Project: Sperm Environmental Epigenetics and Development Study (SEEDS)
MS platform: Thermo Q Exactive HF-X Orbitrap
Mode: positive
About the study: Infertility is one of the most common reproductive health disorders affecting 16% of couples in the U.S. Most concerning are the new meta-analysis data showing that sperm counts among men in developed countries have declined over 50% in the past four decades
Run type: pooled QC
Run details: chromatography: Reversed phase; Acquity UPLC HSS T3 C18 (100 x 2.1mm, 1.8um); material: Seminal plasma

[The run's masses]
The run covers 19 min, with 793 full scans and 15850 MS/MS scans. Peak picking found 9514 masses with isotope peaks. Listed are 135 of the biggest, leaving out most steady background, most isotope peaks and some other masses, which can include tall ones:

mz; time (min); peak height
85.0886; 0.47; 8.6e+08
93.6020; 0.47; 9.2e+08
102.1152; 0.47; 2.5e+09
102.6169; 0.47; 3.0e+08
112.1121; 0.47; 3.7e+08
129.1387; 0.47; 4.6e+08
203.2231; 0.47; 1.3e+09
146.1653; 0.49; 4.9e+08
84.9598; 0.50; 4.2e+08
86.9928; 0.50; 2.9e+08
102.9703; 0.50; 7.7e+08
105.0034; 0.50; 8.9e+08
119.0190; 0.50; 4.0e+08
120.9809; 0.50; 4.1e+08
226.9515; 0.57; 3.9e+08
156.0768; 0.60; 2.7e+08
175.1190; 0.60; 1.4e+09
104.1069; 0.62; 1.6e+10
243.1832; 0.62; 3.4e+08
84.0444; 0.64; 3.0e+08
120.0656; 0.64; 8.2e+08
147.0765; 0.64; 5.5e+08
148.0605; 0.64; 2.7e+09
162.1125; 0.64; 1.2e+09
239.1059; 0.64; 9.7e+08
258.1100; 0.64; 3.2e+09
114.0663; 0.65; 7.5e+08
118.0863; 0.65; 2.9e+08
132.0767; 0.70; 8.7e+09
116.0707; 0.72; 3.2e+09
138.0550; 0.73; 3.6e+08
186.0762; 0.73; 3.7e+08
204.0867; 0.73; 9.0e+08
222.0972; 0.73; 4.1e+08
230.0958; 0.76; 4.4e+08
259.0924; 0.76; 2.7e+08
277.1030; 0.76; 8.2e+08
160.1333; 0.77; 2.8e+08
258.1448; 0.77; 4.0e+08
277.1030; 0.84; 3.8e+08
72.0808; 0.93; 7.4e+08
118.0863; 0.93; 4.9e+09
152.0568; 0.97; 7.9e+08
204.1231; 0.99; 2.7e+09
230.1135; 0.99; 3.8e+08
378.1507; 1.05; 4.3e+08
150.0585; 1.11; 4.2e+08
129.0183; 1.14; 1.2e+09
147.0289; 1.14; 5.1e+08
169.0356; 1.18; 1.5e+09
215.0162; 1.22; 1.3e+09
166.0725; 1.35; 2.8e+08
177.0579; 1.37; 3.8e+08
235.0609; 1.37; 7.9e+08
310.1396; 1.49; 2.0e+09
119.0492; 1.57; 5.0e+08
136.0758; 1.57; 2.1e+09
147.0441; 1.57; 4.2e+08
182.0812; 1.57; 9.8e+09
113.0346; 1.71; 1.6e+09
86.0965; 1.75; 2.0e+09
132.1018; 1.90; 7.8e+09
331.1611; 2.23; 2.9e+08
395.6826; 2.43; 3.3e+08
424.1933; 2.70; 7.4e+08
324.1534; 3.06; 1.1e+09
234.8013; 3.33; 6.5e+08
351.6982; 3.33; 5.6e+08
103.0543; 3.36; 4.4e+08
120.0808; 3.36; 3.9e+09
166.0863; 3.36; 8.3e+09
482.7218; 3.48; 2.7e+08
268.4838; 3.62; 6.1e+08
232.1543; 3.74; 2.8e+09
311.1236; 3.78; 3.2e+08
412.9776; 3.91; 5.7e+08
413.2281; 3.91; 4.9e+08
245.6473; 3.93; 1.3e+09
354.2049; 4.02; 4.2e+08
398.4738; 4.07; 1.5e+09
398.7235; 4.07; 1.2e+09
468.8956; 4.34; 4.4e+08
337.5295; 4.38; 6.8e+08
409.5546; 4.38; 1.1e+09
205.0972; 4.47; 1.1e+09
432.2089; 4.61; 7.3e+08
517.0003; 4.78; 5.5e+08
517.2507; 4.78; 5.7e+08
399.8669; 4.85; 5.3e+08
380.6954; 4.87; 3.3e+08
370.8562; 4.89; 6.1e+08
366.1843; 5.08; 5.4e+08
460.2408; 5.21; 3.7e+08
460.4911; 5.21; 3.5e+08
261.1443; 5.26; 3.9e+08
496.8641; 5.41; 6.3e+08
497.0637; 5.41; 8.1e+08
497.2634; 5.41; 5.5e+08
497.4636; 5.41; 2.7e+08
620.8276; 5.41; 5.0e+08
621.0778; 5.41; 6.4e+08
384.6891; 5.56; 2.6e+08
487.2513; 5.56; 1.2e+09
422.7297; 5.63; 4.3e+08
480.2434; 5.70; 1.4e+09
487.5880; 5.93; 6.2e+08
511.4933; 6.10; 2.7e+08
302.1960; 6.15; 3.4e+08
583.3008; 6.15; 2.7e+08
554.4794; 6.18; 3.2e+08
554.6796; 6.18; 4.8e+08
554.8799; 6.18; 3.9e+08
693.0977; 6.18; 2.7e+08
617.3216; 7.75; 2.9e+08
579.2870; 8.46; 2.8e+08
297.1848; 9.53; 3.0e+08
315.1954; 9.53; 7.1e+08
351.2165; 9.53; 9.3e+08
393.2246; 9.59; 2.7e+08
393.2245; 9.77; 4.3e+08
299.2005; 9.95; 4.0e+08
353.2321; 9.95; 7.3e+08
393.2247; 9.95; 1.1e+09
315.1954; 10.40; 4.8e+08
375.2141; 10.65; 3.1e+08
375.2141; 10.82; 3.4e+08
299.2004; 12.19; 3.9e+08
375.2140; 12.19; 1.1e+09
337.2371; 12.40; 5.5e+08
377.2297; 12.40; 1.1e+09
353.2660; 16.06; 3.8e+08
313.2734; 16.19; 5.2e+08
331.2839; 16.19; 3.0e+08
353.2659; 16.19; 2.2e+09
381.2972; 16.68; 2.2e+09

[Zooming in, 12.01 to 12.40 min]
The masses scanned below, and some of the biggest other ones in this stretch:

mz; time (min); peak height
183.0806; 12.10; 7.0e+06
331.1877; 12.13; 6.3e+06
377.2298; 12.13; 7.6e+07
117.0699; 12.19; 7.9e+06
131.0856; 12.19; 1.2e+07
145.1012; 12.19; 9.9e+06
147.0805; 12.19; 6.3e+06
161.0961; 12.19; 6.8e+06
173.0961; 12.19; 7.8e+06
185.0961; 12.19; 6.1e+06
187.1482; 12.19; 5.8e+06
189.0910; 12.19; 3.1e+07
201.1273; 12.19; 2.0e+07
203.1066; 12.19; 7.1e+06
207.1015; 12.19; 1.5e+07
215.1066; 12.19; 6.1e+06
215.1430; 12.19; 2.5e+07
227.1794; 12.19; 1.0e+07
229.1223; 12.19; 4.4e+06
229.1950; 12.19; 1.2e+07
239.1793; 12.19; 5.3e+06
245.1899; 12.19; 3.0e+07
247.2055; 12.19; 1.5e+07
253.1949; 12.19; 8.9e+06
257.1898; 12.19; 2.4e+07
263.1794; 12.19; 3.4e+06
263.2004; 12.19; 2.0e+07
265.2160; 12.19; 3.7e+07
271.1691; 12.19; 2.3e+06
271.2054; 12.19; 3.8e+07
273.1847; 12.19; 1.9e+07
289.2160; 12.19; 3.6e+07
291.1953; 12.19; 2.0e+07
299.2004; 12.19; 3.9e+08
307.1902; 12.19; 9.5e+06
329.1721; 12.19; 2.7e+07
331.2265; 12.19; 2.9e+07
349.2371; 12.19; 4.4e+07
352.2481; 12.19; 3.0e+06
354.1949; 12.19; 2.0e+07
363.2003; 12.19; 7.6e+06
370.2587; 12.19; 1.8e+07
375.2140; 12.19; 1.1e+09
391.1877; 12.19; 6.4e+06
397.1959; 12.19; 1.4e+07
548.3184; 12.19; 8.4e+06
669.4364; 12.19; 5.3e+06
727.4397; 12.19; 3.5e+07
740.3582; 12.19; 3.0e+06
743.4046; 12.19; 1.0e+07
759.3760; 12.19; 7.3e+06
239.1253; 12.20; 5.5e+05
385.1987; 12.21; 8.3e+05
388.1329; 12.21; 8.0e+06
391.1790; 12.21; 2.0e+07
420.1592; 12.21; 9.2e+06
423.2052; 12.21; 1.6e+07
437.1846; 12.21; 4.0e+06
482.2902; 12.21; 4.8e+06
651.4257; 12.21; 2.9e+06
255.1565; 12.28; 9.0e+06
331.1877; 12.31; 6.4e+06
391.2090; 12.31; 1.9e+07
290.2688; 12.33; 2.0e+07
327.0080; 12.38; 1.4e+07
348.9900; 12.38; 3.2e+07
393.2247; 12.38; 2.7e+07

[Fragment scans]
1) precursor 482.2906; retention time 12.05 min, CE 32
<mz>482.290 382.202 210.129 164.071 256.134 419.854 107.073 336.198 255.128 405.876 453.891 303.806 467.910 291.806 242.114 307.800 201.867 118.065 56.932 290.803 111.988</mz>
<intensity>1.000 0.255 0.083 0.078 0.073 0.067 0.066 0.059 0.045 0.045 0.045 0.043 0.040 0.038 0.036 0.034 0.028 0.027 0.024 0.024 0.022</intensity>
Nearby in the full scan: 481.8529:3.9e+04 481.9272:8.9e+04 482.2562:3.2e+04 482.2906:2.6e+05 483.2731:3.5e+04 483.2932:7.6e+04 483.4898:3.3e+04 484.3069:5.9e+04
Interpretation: Ion formula C29H40NO5+; adduct and structure open. This scan alone may not settle the call.

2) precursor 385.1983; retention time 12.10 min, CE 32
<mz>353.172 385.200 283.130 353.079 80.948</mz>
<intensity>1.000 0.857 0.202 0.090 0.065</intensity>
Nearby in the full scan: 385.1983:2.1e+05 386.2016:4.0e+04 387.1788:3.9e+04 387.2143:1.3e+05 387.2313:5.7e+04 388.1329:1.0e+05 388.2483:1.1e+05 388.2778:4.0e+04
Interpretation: Precursor loses CH4O to 353.172. Tentative composition C21H30NaO5+. (p = 0.76).
Chance of each structure for C21H30O5 [M+Na]+: 15% Eurotiumide G, CCCCCC1OC(OC)c2c3c(cc(O)c2C1OC)C=CC(C)(C)O3; 85% other

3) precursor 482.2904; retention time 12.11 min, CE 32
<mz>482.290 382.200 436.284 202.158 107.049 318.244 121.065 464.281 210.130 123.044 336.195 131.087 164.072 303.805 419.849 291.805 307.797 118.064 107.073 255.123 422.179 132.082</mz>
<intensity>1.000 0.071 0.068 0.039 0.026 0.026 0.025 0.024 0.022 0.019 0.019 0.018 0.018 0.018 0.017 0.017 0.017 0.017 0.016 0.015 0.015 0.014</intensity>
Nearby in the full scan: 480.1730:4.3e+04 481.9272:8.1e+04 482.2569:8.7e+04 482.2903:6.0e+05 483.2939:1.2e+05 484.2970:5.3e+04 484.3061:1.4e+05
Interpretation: Precursor loses H2O to 464.281, CH2O2 to 436.284. Ion formula C29H40NO5+; adduct and structure open. (p = 0.98)

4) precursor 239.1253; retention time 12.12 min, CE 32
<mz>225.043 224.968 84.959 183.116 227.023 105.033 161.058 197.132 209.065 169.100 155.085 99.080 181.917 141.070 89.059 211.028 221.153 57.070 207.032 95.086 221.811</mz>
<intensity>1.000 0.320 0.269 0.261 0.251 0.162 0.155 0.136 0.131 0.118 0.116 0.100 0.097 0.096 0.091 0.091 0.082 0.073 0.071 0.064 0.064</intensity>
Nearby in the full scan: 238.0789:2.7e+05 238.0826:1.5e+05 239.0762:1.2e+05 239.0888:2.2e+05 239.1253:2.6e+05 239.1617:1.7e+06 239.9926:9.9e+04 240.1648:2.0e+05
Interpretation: Reads as siloxane background ion. This scan alone may not settle the call. (p = 0.93) The spectrum may be mixed.

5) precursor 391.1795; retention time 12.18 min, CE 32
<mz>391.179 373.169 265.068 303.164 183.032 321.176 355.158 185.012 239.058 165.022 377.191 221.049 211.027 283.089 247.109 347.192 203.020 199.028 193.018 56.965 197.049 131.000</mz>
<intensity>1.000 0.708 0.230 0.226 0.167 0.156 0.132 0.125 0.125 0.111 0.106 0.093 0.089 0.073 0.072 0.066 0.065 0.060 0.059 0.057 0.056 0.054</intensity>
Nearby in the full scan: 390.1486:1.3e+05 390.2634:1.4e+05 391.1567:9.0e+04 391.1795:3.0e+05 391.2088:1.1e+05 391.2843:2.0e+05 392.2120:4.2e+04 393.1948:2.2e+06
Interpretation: Reads as metal adduct ion. (p = 0.56) The spectrum may be mixed.

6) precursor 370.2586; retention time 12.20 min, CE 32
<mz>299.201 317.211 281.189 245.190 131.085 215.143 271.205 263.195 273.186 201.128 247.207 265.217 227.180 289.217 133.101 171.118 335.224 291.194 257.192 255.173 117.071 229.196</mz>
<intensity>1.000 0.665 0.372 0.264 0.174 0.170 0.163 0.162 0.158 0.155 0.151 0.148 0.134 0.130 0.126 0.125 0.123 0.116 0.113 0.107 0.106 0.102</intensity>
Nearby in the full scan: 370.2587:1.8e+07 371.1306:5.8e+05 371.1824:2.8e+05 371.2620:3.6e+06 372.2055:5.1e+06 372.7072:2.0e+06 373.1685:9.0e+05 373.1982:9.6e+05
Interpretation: Likely Prostaglandin E2, CCCCCC(O)C=CC1C(O)CC(=O)C1CC=CCCCC(=O)O or a close isomer (C20H32O5, [M+NH4]+). (p = 0.83). Likely class: Fatty Acyls.
Chance of each structure for C20H32O5 [M+NH4]+: 48% Prostaglandin E2, CCCCCC(O)C=CC1C(O)CC(=O)C1CC=CCCCC(=O)O; 9% CCCCCC=CCC1C(=O)CC(O)C1C=CC(O)CCCC(=O)O; 43% other

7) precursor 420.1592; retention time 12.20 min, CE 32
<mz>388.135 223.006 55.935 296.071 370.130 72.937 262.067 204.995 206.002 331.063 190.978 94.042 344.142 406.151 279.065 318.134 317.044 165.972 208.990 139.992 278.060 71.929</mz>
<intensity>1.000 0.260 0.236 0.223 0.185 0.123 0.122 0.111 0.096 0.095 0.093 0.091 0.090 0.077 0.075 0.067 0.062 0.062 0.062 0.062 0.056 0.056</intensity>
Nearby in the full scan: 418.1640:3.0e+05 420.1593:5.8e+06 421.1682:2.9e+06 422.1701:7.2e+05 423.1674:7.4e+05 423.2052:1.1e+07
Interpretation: Likely iron adduct ion: FeC18H35NO4Cl+. (p = 0.81)

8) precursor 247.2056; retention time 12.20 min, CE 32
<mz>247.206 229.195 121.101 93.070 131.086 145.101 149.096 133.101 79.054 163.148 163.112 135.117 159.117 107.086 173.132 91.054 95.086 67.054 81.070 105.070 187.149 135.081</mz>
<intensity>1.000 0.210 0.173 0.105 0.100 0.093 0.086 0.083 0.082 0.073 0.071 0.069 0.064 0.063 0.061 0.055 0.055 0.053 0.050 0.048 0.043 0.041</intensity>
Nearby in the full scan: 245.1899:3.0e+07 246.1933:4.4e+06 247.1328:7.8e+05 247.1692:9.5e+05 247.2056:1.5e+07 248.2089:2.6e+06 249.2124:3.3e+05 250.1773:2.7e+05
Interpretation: Ion formula C17H27O+; adduct and structure open. (p = 1.00)

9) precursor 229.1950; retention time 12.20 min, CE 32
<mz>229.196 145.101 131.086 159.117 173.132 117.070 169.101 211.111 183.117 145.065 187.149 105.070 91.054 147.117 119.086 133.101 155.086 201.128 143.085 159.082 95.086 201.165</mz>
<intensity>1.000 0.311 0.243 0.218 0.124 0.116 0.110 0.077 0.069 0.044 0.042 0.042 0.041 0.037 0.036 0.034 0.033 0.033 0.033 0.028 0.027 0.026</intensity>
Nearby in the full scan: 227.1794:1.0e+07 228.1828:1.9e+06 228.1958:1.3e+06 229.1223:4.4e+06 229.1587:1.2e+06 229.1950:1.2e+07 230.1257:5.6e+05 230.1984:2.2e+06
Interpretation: Comes out with scan 6, whose fragments include this mass, so it may be a piece formed before the scan. Without that clue: Ion formula C17H25+; adduct and structure open. (p = 1.00)

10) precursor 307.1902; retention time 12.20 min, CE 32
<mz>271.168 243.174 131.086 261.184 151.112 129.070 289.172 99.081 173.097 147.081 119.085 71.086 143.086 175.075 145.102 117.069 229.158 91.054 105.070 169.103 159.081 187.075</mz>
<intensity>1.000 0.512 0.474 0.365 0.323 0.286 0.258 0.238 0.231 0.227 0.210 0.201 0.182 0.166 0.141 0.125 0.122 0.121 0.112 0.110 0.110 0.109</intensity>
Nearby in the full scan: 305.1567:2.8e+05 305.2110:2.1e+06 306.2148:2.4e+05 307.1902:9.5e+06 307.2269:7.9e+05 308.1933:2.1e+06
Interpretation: Precursor loses 2 H2O to 271.168, CH2O2 + H2O to 243.174. Ion formula C18H27O4+; adduct and structure open. (p = 1.00).
Chance of each structure for C18H28O5 [M+H-H2O]+: 14% CCCCCC(=O)CCC1C(=O)CC(O)C1CC=CCC(=O)O; 86% other

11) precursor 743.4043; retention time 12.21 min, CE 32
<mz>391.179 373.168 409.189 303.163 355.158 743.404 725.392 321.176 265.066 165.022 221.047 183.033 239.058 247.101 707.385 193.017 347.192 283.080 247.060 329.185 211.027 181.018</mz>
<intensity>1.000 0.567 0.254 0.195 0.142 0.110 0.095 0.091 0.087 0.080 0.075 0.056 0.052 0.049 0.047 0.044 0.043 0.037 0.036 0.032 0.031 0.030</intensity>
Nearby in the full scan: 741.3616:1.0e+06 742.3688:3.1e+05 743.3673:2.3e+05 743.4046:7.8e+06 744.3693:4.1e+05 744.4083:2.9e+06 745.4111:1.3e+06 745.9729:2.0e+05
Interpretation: Ion C40H52FN8O5+; neutral C40H51FN8O5, RDBE 19; structure open.

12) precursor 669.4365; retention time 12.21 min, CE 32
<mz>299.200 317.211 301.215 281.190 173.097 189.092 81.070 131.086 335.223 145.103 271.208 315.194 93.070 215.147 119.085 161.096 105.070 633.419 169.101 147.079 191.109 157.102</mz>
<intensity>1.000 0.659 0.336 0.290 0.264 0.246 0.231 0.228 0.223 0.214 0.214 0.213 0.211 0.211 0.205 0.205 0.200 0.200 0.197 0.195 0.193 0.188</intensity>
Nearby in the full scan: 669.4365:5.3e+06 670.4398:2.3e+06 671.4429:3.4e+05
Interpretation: Tentative composition C40H61O8+. This scan alone may not settle the call. (p = 0.81)

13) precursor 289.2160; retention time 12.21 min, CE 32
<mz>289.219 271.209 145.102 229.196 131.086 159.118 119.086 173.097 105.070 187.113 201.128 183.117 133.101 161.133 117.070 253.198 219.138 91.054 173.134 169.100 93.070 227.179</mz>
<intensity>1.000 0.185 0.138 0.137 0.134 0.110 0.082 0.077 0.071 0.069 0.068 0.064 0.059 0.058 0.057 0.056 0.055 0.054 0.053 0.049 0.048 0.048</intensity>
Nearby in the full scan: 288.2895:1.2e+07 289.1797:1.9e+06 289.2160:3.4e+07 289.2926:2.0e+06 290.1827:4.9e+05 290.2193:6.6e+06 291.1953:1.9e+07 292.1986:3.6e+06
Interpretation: Comes out with scan 6, which has this ion among its fragments, so it may be a piece broken off in the ion source. From this scan alone: Small ions: 145.102 C11H13+, 133.101 C10H13+, 131.086 C10H11+, 119.086 C9H11+, 105.070 C8H9+. No confident formula. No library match.

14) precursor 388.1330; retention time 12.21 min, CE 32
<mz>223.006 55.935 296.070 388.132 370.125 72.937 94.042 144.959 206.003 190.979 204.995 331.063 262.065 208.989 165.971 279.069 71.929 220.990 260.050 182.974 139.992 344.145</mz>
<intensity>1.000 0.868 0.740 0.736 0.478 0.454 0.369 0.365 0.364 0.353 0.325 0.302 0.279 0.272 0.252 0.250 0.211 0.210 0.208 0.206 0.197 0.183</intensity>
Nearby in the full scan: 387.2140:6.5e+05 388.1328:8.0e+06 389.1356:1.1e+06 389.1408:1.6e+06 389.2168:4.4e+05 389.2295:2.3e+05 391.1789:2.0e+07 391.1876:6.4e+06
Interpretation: Likely iron adduct ion: FeC17H31NO3Cl+. (p = 0.81)

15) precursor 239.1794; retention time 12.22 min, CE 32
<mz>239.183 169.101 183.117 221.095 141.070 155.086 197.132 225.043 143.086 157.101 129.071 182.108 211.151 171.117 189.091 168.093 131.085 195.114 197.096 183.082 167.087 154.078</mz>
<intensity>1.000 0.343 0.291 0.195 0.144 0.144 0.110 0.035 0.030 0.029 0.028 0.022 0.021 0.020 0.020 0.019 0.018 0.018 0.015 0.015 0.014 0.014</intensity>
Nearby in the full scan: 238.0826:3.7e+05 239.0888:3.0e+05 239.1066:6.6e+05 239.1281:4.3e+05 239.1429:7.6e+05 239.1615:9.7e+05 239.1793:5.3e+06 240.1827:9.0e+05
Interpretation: Precursor loses C3H6 to 197.132, C4H8 to 183.117. Small ions: 169.101 C13H13+, 157.101 C12H13+, 155.086 C12H11+, 143.086 C11H11+, 141.070 C11H9+. No confident formula. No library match.

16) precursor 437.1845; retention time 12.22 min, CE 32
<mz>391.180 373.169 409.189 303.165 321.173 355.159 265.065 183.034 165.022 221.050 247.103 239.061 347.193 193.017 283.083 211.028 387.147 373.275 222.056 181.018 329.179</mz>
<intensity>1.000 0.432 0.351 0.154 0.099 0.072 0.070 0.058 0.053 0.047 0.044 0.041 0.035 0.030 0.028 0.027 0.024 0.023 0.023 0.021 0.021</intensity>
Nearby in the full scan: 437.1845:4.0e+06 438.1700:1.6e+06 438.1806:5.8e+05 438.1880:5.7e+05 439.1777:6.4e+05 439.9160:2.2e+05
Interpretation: Precursor loses CO to 409.189, CH2O2 to 391.180, CH2O2 + H2O to 373.169. No confident formula. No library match.

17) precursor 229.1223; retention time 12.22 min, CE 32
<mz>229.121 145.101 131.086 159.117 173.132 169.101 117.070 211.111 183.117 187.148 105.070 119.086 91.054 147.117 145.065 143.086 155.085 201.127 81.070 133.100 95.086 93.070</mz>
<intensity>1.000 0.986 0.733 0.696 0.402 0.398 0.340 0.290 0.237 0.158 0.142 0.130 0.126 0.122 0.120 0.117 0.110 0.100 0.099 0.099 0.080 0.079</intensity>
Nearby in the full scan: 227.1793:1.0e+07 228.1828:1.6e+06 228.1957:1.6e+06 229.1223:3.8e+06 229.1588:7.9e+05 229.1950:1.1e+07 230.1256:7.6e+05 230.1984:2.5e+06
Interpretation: Ion formula C15H17O2+; adduct and structure open. (p = 1.00)

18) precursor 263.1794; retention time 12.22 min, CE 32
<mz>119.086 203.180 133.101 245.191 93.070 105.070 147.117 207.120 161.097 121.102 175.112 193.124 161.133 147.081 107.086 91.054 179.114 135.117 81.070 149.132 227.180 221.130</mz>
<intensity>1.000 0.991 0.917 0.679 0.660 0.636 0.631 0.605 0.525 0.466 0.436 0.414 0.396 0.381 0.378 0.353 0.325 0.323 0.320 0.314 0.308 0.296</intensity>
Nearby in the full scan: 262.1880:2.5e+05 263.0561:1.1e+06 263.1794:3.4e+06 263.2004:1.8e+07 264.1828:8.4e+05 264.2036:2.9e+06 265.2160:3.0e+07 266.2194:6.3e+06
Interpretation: Ion formula C20H23+; adduct and structure open. Another ion of the same compound would help confirm this. (p = 0.94)

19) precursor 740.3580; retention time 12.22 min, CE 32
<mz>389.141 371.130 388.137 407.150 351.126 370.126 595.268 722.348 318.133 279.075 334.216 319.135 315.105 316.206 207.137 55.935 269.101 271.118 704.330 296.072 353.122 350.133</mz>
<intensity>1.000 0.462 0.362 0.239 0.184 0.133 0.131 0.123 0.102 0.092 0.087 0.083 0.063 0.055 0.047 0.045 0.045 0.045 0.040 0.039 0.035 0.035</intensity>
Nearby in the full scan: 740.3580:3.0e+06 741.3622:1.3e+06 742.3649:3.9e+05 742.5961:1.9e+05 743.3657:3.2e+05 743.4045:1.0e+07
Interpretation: Precursor loses H2O to 722.348. No confident formula. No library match.

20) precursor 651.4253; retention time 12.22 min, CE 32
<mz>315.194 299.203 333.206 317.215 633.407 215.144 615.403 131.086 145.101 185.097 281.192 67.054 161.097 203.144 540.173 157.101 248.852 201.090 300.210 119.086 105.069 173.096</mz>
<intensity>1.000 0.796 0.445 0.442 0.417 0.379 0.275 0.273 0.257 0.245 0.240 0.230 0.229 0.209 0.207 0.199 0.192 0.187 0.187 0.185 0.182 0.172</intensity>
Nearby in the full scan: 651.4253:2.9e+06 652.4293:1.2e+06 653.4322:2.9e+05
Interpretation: Tentative composition C40H59O7+. Another ion of the same compound would help confirm this.

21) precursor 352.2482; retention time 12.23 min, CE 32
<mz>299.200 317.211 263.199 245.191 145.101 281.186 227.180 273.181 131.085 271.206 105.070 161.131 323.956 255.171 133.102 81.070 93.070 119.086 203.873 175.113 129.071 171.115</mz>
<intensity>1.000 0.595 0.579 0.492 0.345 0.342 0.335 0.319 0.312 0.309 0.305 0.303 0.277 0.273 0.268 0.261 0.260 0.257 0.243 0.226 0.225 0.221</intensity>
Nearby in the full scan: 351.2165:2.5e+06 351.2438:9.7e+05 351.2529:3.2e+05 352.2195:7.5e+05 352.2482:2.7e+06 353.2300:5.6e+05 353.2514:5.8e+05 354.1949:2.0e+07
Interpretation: Precursor loses H2O + NH3 to 317.211. Ion formula C20H34NO4+; adduct and structure open.

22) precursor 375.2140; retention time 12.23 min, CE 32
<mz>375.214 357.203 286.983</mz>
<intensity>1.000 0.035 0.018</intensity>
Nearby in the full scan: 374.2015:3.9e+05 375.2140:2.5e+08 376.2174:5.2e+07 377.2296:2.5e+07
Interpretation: Elutes with scan 6, and together they fit one molecule, C20H32O5, as [M+NH4]+ there and [M+Na]+ here. That would make the ion C20H32NaO5+.
Chance of each structure for C20H32O5 [M+Na]+: 33% Prostaglandin E2, CCCCCC(O)C=CC1C(O)CC(=O)C1CC=CCCCC(=O)O; 9% PGI2, CCCCCC(O)C=CC1C(O)CC2OC(=CCCCC(=O)O)CC21; 4% PGD2 (LMFA03010004), CCCCCC(O)C=CC1C(=O)CC(O)C1CC=CCCCC(=O)O; 54% other

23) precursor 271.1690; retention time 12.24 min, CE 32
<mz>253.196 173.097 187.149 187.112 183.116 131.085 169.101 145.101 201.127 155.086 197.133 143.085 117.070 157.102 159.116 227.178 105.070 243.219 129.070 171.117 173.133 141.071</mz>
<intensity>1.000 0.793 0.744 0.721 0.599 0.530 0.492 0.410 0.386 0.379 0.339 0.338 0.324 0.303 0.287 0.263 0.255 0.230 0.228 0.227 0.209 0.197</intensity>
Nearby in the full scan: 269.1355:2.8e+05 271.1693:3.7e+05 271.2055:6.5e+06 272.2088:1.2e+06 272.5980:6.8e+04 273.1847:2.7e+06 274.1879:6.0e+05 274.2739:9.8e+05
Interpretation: Elutes with scan 10, and the two masses fit one molecule, C18H26O4, as [M+H]+ there and [M+H-2H2O]+ here. So this ion is probably C18H23O2+.

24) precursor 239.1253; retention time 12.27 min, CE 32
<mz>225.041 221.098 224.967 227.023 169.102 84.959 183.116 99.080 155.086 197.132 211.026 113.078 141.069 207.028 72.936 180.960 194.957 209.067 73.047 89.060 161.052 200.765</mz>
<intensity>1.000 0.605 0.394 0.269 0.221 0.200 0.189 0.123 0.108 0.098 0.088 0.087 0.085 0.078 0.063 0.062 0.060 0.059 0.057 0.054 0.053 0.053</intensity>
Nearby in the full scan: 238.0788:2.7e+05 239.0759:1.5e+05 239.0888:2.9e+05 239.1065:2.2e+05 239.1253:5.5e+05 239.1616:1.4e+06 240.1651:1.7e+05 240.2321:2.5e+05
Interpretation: Reads as siloxane background ion. This scan alone may not settle the call. (p = 0.93) The spectrum may be mixed.

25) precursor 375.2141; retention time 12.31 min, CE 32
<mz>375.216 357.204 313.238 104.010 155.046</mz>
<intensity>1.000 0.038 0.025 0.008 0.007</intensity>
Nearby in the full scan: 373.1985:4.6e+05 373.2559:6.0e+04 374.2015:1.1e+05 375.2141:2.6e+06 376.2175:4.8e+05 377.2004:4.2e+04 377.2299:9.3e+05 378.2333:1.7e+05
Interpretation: Comes out with scan 6, and together they fit one molecule, C20H32O5, as [M+NH4]+ there and [M+Na]+ here. That would make the ion C20H32NaO5+.
Chance of each structure for C20H32O5 [M+Na]+: 41% Prostaglandin E2, CCCCCC(O)C=CC1C(O)CC(=O)C1CC=CCCCC(=O)O; 11% PGI2, CCCCCC(O)C=CC1C(O)CC2OC(=CCCCC(=O)O)CC21; 5% PGD2 (LMFA03010004), CCCCCC(O)C=CC1C(=O)CC(O)C1CC=CCCCC(=O)O; 43% other

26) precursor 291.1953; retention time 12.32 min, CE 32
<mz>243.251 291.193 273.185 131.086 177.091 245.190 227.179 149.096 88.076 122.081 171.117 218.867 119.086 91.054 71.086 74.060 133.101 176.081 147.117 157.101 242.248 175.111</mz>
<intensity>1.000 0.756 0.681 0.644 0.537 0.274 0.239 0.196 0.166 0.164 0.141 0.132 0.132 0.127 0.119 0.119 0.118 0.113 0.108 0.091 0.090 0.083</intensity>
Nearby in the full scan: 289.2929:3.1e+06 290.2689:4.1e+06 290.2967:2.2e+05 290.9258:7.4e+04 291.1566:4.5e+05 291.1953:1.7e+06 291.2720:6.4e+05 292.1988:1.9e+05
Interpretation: Precursor loses H2O to 273.185, CH2O2 to 245.190, CH2O2 + H2O to 227.179. Ion C18H27O3+, likely [M+H]+ of C18H26O3; structure open. (p = 0.76)

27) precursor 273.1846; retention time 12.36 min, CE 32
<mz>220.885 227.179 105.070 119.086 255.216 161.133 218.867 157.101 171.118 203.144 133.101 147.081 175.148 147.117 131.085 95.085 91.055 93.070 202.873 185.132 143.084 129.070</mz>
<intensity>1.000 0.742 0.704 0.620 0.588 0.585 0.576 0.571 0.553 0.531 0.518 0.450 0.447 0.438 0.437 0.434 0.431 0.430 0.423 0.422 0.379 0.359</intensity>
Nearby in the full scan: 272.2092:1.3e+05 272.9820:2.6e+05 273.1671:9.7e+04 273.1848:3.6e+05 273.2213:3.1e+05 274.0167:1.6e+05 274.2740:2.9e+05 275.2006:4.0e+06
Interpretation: Precursor loses CH2O2 to 227.179. Ion formula C18H25O2+; adduct and structure open. (p = 0.97) The spectrum may be mixed.

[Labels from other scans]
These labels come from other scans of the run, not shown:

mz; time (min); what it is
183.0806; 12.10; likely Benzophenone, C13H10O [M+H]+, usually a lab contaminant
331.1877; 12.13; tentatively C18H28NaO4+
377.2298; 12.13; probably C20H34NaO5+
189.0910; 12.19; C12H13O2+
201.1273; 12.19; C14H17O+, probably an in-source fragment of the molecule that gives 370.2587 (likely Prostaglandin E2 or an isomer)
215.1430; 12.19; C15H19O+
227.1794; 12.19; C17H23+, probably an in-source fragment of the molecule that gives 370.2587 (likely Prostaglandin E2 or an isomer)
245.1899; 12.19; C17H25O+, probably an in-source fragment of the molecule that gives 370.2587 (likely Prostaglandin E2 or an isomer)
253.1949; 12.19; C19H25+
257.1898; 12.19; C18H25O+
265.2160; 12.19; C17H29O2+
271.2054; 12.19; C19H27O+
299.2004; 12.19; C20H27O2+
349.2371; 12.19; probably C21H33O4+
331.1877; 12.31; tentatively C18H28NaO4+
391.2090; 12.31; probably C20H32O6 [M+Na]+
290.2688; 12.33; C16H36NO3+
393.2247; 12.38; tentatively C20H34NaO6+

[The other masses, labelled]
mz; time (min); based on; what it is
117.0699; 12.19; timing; probably an in-source fragment of the molecule that gives 307.1902 (C18H26O4)
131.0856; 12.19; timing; probably an in-source fragment of the molecule that gives 370.2587 (likely Prostaglandin E2 or an isomer)
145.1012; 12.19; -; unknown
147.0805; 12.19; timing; probably an in-source fragment of the molecule that gives 307.1902 (C18H26O4)
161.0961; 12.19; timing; probably an in-source fragment of the molecule that gives 669.4364 (tentatively C40H61O8+)
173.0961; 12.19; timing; probably an in-source fragment of the molecule that gives 307.1902 (C18H26O4)
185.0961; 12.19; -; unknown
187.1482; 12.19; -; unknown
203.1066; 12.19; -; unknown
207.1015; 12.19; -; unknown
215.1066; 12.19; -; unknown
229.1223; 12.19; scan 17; C15H17O2+
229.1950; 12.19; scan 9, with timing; C17H25+, probably an in-source fragment of the molecule that gives 370.2587 (likely Prostaglandin E2 or an isomer)
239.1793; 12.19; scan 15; unknown
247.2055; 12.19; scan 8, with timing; probably [M+H-H2O]+ of the molecule that gives 265.2160 (C17H28O2)
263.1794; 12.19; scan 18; probably C20H23+
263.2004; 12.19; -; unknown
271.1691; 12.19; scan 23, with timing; probably [M+H-2H2O]+ of the molecule that gives 307.1902 (C18H26O4)
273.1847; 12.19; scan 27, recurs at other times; C18H25O2+ (the spectrum may be mixed) (perhaps background, or a peak's tail)
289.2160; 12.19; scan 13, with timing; probably an in-source fragment of the molecule that gives 370.2587 (likely Prostaglandin E2 or an isomer)
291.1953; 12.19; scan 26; probably C18H26O3 [M+H]+
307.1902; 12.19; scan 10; C18H27O4+, which with 329.1721, 271.1691, 117.0699, 147.0805 and 173.0961 fits [M+H]+ of C18H26O4
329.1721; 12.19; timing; probably [M+Na]+ of the molecule that gives 307.1902 (C18H26O4)
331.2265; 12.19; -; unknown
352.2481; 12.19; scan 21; probably C20H34NO4+
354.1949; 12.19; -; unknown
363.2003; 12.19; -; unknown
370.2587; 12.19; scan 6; likely Prostaglandin E2 or an isomer, C20H32O5 [M+NH4]+
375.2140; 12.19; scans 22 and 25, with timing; probably [M+Na]+ of the molecule that gives 370.2587 (likely Prostaglandin E2 or an isomer)
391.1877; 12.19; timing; probably [M+K]+ of the molecule that gives 370.2587 (likely Prostaglandin E2 or an isomer)
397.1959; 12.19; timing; probably [M+2Na-H]+ of the molecule that gives 370.2587 (likely Prostaglandin E2 or an isomer)
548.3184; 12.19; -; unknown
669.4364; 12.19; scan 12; tentatively C40H61O8+
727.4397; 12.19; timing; probably [2M+Na]+ of the molecule that gives 370.2587 (likely Prostaglandin E2 or an isomer)
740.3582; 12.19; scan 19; unknown
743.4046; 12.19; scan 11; C40H52FN8O5+
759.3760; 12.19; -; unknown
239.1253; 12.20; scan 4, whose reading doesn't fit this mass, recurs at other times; unknown (perhaps background, or a peak's tail)
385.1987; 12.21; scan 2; tentatively C21H30NaO5+
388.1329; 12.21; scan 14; probably an iron adduct ion
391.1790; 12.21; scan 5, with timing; probably an in-source fragment of the molecule that gives 743.4046 (C40H52FN8O5+)
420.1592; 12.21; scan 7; probably an iron adduct ion
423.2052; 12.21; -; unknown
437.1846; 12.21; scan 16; unknown
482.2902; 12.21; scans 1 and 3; probably C29H40NO5+
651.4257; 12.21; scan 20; tentatively C40H59O7+
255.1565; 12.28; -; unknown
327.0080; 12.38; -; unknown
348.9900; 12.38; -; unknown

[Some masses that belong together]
- At 12.19 min, 11 masses probably come from one molecule, likely Prostaglandin E2 or an isomer (C20H32O5): 370.2587 [M+NH4]+, 375.2140 [M+Na]+, 391.1877 [M+K]+, 397.1959 [M+2Na-H]+, 727.4397 [2M+Na]+, 131.0856 fragment, 201.1273 fragment, 227.1794 fragment, 229.1950 fragment, 245.1899 fragment and 289.2160 fragment.
- At 12.19 min, 6 masses probably come from one molecule, C18H26O4: 307.1902 [M+H]+, 329.1721 [M+Na]+, 271.1691 [M+H-2H2O]+, 117.0699 fragment, 147.0805 fragment and 173.0961 fragment.
- At 12.19 min, 2 masses probably come from one molecule, C17H28O2: 265.2160 [M+H]+ and 247.2055 [M+H-H2O]+.